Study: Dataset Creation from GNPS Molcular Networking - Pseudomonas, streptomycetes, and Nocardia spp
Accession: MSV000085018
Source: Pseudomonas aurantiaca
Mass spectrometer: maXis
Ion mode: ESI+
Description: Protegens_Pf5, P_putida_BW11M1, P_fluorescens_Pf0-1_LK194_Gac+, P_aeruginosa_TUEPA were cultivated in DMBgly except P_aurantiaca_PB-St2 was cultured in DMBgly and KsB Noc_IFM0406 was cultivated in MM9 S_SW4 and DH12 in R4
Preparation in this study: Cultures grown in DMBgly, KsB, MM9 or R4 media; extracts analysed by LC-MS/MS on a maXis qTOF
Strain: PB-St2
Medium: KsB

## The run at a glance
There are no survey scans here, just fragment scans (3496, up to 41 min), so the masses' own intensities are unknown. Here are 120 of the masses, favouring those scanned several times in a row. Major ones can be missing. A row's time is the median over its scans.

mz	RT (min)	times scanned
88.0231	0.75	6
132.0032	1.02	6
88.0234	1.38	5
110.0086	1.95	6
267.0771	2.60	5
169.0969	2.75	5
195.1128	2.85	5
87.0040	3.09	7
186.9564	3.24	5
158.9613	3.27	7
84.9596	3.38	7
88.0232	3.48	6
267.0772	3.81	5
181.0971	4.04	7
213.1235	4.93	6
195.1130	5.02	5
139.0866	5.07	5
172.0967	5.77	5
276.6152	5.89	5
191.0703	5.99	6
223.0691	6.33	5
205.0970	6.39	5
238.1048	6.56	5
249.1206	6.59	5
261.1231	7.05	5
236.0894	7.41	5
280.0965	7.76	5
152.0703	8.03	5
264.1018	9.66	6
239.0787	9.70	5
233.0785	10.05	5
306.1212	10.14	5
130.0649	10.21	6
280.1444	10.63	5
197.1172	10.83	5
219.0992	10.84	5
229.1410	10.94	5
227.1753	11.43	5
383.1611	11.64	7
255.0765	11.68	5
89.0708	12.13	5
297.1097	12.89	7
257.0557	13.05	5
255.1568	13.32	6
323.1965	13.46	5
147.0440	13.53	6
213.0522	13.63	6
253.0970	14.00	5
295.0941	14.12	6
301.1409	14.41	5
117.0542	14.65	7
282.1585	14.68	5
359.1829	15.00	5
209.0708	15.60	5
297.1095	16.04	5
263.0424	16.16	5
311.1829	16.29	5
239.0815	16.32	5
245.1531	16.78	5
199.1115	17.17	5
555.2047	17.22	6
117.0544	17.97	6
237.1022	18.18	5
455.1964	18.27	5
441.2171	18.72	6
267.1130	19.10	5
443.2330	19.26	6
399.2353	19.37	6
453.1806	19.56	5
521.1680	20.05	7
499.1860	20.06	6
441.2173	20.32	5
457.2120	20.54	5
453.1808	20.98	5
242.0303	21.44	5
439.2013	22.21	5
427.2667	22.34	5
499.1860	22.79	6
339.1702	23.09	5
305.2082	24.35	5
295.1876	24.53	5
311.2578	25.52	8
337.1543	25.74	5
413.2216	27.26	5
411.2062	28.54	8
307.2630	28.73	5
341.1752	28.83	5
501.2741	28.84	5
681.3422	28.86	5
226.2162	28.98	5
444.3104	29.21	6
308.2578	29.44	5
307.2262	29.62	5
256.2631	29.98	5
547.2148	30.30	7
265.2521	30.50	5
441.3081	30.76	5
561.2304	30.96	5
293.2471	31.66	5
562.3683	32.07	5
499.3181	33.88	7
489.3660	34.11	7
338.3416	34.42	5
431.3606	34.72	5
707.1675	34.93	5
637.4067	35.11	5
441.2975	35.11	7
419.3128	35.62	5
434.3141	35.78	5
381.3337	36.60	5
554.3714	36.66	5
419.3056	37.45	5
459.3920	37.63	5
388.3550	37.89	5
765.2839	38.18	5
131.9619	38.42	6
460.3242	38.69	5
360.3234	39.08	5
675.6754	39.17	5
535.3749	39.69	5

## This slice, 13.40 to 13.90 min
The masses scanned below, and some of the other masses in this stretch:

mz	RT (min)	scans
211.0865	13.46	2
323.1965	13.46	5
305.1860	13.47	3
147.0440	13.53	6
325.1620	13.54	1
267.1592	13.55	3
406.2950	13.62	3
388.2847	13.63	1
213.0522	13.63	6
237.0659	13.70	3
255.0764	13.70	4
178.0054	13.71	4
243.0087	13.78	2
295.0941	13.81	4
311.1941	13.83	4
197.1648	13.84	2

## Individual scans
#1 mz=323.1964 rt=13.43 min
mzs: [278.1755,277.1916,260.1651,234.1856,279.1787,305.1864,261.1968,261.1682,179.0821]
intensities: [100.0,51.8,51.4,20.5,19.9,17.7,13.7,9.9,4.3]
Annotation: The ion is C17H27N2O4+.
Annotated peaks: 179.0821: C9H11N2O2+ (C8H16O2 lost); 234.1856: C15H24NO+ (C2H3NO3 lost); 260.1651: C16H22NO2+ (CH5NO2 lost); 261.1968: C16H25N2O+ (CH2O3 lost); 277.1916: C16H25N2O2+ (CH2O2 lost); 278.1755: C16H24NO3+ (CH3NO lost); 305.1864: C17H25N2O3+ (H2O lost)

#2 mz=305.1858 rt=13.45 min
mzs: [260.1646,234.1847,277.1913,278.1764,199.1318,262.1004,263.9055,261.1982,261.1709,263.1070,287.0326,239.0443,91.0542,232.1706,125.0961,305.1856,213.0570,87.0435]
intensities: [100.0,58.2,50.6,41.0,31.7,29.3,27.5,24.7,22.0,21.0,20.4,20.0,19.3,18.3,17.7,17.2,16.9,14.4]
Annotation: Ion formula probably C17H25N2O3+.

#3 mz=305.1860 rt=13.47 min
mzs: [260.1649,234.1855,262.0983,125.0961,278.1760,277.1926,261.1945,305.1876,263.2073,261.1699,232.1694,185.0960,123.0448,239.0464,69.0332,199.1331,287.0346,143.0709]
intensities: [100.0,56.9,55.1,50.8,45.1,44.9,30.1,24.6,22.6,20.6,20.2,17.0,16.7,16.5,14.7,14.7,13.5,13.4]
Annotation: Ion formula probably C17H25N2O3+. This scan alone may not settle the call.
Annotated peaks: 69.0332: C4H5O+; 123.0448: C7H7O2+ (C10H18N2O lost); 125.0961: C8H13O+ (C9H12N2O2 lost); 143.0709: C7H11O3+ (C10H14N2 lost); 185.0960: C13H13O+ (C4H12N2O2 lost); 199.1331: C11H19O3+ (C6H6N2 lost); 232.1694: C15H22NO+ (C2H3NO2 lost); 234.1855: C15H24NO+ (C2HNO2 lost); 260.1649: C16H22NO2+ (CH3NO lost); 277.1926: C16H25N2O2+ (CO lost); 278.1760: C16H24NO3+ (HCN lost); 305.1876: C17H25N2O3+ (precursor)

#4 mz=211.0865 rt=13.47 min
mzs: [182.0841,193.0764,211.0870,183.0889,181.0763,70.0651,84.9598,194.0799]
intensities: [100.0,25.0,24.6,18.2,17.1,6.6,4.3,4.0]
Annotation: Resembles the [M+H]+ spectrum of Velnacrine (Nc1c2c(nc3ccccc13)CCCC2O, m/z 215.1179); the precursor differs by -H4. That gives C13H10N2O ([M+H]+). Treat the relationship as a lead only.
Annotated peaks: 181.0763: C12H9N2+ (CH2O lost); 182.0841: C12H10N2+•; 193.0764: C13H9N2+ (H2O lost); 211.0870: C13H11N2O+ (precursor)

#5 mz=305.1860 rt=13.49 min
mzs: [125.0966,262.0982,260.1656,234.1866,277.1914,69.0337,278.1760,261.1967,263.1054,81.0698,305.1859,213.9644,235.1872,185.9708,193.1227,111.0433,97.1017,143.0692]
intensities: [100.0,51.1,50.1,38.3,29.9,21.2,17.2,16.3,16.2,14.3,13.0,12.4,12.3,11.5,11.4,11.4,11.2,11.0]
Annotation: Ion formula probably C17H25N2O3+. This scan alone may not settle the call.
Annotated peaks: 69.0337: C4H5O+; 81.0698: C6H9+; 97.1017: C7H13+; 111.0433: C6H7O2+ (C11H18N2O lost); 125.0966: C8H13O+ (C9H12N2O2 lost); 193.1227: C12H17O2+ (C5H8N2O lost); 234.1866: C15H24NO+ (C2HNO2 lost); 260.1656: C16H22NO2+ (CH3NO lost); 261.1967: C16H25N2O+ (CO2 lost); 277.1914: C16H25N2O2+ (CO lost); 278.1760: C16H24NO3+ (HCN lost); 305.1859: C17H25N2O3+ (precursor)

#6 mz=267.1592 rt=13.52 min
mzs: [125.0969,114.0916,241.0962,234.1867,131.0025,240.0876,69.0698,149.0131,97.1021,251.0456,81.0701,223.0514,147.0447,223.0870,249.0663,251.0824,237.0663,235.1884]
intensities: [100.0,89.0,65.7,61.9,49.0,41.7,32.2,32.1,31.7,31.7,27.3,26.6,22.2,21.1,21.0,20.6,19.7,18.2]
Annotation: Reads as calcium adduct ion (CaC9H27N2O4+).

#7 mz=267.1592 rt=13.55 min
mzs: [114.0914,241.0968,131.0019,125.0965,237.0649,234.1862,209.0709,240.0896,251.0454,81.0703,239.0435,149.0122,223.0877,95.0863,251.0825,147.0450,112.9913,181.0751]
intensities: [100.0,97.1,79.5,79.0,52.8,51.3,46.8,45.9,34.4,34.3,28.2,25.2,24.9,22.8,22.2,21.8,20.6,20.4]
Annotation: Reads as calcium adduct ion (CaC9H27N2O4+).

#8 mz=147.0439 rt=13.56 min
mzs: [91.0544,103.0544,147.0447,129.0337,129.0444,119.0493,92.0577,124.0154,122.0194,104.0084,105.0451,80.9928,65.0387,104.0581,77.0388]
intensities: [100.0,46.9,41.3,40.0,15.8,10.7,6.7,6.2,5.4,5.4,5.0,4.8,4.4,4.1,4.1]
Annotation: The ion is C9H7O2+.
Annotated peaks: 65.0387: C5H5+ (C4H2O2 lost); 77.0388: C6H5+ (C3H2O2 lost); 91.0544: C7H7+ (C2O2 lost); 103.0544: C8H7+ (CO2 lost); 119.0493: C8H7O+ (CO lost); 129.0337: C9H5O+ (H2O lost); 147.0447: C9H7O2+ (precursor)

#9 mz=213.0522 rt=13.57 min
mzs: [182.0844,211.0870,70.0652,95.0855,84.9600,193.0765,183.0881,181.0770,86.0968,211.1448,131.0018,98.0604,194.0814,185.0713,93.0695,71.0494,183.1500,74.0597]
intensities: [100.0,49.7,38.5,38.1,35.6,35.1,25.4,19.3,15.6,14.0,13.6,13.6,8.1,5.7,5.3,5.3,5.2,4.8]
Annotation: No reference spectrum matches. No formula scored well. Fragments with one fitting formula: 98.0604 C5H8NO+, 93.0695 C7H9+, 71.0494 C4H7O+, 70.0652 C4H8N+.

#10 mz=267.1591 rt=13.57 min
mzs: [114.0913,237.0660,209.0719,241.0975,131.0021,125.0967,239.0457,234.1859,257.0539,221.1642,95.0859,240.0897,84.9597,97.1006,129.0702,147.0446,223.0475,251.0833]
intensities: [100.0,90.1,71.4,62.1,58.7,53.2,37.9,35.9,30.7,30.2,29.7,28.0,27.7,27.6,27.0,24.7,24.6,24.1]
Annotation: Reads as calcium adduct ion (CaC9H27N2O4+).

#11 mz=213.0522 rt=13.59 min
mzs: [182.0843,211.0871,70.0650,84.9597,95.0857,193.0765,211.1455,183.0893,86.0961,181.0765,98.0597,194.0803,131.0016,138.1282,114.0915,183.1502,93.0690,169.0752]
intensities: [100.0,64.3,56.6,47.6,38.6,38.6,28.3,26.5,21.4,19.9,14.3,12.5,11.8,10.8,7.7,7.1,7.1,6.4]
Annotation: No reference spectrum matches. No formula scored well. Fragments with one fitting formula: 70.0650 C4H8N+.

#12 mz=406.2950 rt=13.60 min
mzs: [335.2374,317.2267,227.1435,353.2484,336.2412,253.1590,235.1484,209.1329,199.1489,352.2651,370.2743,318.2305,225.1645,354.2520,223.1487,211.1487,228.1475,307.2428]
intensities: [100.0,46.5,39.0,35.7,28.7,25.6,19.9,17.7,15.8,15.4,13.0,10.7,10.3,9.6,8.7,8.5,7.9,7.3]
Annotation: Likely formula C24H39NO4 ([M+H]+, ion C24H40NO4+). Likely class: Steroids and steroid derivatives.
Candidates for C24H39NO4 [M+H]+, with the chance of each: CC(CCC(N)=O)C1CCC2C3C(=O)CC4CC(O)CCC4(C)C3CC(O)C12C (in silico), p=0.15; none of these, p=0.85
Annotated peaks: 199.1489: C15H19+; 209.1329: C16H17+; 211.1487: C16H19+; 223.1487: C17H19+; 307.2428: C23H31+; 317.2267: C24H29+; 335.2374: C24H31O+; 352.2651: C24H34NO+ (3 H2O lost); 353.2484: C24H33O2+ (2 H2O + NH3 lost); 370.2743: C24H36NO2+ (2 H2O lost)

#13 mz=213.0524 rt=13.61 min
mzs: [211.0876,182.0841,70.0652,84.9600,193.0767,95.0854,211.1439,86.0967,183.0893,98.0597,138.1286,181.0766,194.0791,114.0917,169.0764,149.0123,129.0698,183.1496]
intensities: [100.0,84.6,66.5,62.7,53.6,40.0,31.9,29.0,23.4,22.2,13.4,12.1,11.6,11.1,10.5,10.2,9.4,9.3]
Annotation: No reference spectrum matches. No formula scored well. Fragments with one fitting formula: 129.0698 C10H9+, 70.0652 C4H8N+.

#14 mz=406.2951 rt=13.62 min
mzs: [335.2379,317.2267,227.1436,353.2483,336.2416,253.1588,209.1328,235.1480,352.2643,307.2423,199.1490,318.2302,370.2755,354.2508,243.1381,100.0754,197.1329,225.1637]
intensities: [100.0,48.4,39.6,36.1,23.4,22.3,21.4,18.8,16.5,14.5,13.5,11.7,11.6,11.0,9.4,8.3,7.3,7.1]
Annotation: Likely formula C24H39NO4 ([M+H]+, ion C24H40NO4+). Likely class: Steroids and steroid derivatives.
Candidates for C24H39NO4 [M+H]+, with the chance of each: CC(CCC(N)=O)C1CCC2C3C(=O)CC4CC(O)CCC4(C)C3CC(O)C12C (in silico), p=0.15; none of these, p=0.85
Annotated peaks: 100.0754: C5H10NO+; 197.1329: C15H17+; 199.1490: C15H19+; 209.1328: C16H17+; 307.2423: C23H31+; 317.2267: C24H29+; 335.2379: C24H31O+; 352.2643: C24H34NO+ (3 H2O lost); 353.2483: C24H33O2+ (2 H2O + NH3 lost); 370.2755: C24H36NO2+ (2 H2O lost)

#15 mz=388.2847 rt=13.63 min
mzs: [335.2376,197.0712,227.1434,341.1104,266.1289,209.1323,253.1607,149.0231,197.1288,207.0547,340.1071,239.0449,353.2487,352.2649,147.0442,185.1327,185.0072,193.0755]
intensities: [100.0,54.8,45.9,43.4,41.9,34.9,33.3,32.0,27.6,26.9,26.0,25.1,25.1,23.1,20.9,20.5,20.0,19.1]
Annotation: Ion formula probably C24H38NO3+.

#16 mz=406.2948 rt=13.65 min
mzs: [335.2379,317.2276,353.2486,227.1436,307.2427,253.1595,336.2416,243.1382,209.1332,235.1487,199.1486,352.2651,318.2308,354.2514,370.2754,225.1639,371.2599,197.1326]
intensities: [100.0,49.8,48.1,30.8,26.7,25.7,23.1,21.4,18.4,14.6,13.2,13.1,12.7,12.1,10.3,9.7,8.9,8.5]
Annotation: Likely formula C24H39NO4 ([M+H]+, ion C24H40NO4+). Likely class: Steroids and steroid derivatives.
Candidates for C24H39NO4 [M+H]+, with the chance of each: CC(CCC(N)=O)C1CCC2C3C(=O)CC4CC(O)CCC4(C)C3CC(O)C12C (in silico), p=0.15; none of these, p=0.85
Annotated peaks: 197.1326: C15H17+; 199.1486: C15H19+; 209.1332: C16H17+; 307.2427: C23H31+; 317.2276: C24H29+; 335.2379: C24H31O+; 352.2651: C24H34NO+ (3 H2O lost); 353.2486: C24H33O2+ (2 H2O + NH3 lost); 370.2754: C24H36NO2+ (2 H2O lost); 371.2599: C24H35O3+ (H2O + NH3 lost)

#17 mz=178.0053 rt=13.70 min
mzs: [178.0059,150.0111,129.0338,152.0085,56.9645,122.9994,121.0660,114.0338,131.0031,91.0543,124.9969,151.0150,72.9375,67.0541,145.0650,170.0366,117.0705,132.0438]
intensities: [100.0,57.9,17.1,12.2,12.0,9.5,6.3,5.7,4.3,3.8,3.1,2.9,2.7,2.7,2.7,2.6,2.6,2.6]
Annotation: Ion formula probably C9H5ClNO+.
Annotated peaks: 122.9994: C7H4Cl+ (C2HNO lost); 129.0338: C9H5O+ (ClN lost); 150.0111: C8H5ClN+ (CO lost); 178.0059: C9H5ClNO+ (precursor)

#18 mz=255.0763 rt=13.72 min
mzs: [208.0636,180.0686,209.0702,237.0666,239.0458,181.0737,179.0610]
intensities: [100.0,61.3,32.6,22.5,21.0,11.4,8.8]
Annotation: Likely formula C14H10N2O3 ([M+H]+, ion C14H11N2O3+). Likely class: Diazanaphthalenes.
Candidates for C14H10N2O3 [M+H]+, with the chance of each: 6-methoxyphenazine-1-carboxylic acid, COc1cccc2nc3c(C(=O)O)cccc3nc12, p=0.18; none of these, p=0.82
Annotated peaks: 179.0610: C12H7N2+ (C2H4O3 lost); 180.0686: C12H8N2+•; 208.0636: C13H8N2O+•; 237.0666: C14H9N2O2+ (H2O lost); 239.0458: C13H7N2O3+ (CH4 lost)

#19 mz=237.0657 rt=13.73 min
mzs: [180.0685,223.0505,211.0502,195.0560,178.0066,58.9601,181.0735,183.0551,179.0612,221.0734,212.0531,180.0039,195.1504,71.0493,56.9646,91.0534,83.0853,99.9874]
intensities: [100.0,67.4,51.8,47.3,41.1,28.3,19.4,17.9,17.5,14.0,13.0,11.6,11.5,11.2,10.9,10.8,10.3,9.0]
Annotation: Appears at about the same time as scan 18, and the two masses fit one molecule, C14H10N2O3, as [M+H]+ there and [M+H-H2O]+ here. That would make the ion C14H9N2O2+.
Annotated peaks: 179.0612: C12H7N2+ (C2H2O2 lost); 180.0685: C12H8N2+•; 183.0551: C11H7N2O+ (C3H2O lost); 195.0560: C12H7N2O+ (C2H2O lost); 211.0502: C12H7N2O2+ (C2H2 lost); 223.0505: C13H7N2O2+ (CH2 lost)

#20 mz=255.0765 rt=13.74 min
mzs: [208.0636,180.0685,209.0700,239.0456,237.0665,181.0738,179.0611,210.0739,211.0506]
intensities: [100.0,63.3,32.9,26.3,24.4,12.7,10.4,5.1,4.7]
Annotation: Likely formula C14H10N2O3 ([M+H]+, ion C14H11N2O3+). Likely class: Diazanaphthalenes.
Candidates for C14H10N2O3 [M+H]+, with the chance of each: 6-methoxyphenazine-1-carboxylic acid, COc1cccc2nc3c(C(=O)O)cccc3nc12, p=0.18; none of these, p=0.82
Annotated peaks: 179.0611: C12H7N2+ (C2H4O3 lost); 180.0685: C12H8N2+•; 208.0636: C13H8N2O+•; 211.0506: C12H7N2O2+ (C2H4O lost); 237.0665: C14H9N2O2+ (H2O lost); 239.0456: C13H7N2O3+ (CH4 lost)

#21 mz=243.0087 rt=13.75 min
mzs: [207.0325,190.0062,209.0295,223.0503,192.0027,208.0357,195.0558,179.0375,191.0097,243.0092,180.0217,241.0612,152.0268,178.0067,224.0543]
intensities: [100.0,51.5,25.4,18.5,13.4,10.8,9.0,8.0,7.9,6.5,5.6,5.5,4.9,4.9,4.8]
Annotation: Likely formula C10H8Cl2N2O ([M+H]+, ion C10H9Cl2N2O+).
Annotated peaks: 152.0268: C8H7ClN+ (C2H2ClNO lost); 178.0067: C9H5ClNO+ (CH4ClN lost); 179.0375: C9H8ClN2+ (CHClO lost); 180.0217: C9H7ClNO+ (CH2ClN lost); 190.0062: C7H8Cl2N2+•; 207.0325: C10H8ClN2O+ (HCl lost); 243.0092: C10H9Cl2N2O+ (precursor)

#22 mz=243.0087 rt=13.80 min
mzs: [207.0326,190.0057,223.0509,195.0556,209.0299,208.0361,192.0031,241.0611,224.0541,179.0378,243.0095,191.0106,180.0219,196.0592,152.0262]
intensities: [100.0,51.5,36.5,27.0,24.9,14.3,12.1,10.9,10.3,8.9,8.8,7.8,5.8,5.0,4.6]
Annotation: Likely formula C10H8Cl2N2O ([M+H]+, ion C10H9Cl2N2O+).
Annotated peaks: 152.0262: C8H7ClN+ (C2H2ClNO lost); 179.0378: C9H8ClN2+ (CHClO lost); 180.0219: C9H7ClNO+ (CH2ClN lost); 190.0057: C7H8Cl2N2+•; 207.0326: C10H8ClN2O+ (HCl lost); 243.0095: C10H9Cl2N2O+ (precursor)

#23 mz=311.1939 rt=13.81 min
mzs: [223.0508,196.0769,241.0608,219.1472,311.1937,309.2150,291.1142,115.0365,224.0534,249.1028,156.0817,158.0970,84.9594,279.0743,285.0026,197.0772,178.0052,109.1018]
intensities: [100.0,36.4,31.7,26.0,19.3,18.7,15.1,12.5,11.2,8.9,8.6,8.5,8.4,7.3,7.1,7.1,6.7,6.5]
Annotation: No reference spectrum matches. No formula scored well. Fragments with one fitting formula: 109.1018 C8H13+.

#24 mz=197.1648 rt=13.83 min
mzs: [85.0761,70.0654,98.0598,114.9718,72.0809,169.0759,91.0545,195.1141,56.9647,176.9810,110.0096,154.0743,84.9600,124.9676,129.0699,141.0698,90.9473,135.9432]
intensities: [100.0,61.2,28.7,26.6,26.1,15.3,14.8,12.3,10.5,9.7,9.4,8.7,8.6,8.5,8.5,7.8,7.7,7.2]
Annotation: Ion formula probably C11H21N2O+.
Annotated peaks: 70.0654: C4H8N+ (C7H13NO lost); 72.0809: C4H10N+ (C7H11NO lost); 85.0761: C4H9N2+ (C7H12O lost); 91.0545: C7H7+; 98.0598: C5H8NO+ (C6H13N lost)

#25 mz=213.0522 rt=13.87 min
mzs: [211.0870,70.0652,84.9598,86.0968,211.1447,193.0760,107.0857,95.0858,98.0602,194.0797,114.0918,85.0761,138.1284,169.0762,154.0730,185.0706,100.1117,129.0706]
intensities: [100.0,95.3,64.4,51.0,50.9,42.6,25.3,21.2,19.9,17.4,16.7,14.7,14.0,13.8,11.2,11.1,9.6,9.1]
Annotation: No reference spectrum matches. No formula scored well. Fragments with one fitting formula: 129.0706 C10H9+, 98.0602 C5H8NO+, 85.0761 C4H9N2+, 70.0652 C4H8N+.

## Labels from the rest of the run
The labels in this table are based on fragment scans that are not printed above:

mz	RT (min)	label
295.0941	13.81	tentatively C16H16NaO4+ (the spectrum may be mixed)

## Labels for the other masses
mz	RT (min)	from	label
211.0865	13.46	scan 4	probably C13H10N2O [M+H]+
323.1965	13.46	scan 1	C17H27N2O4+
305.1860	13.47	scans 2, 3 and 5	tentatively C17H25N2O3+
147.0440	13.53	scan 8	C9H7O2+
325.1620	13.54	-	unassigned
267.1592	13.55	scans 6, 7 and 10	probably a calcium adduct ion
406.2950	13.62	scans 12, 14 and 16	probably C24H39NO4 [M+H]+
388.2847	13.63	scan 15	tentatively C24H38NO3+
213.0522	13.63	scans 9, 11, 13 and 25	unassigned
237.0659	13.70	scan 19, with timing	probably [M+H-H2O]+ of the molecule that gives 255.0764 (C14H10N2O3)
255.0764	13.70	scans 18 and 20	probably C14H10N2O3 [M+H]+
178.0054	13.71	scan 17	tentatively C9H5ClNO+
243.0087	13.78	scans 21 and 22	probably C10H8Cl2N2O [M+H]+
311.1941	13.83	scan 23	unassigned
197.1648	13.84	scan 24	tentatively C11H21N2O+

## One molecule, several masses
- At 13.70 min, 2 masses probably come from one molecule, C14H10N2O3: 255.0764 [M+H]+ and 237.0659 [M+H-H2O]+.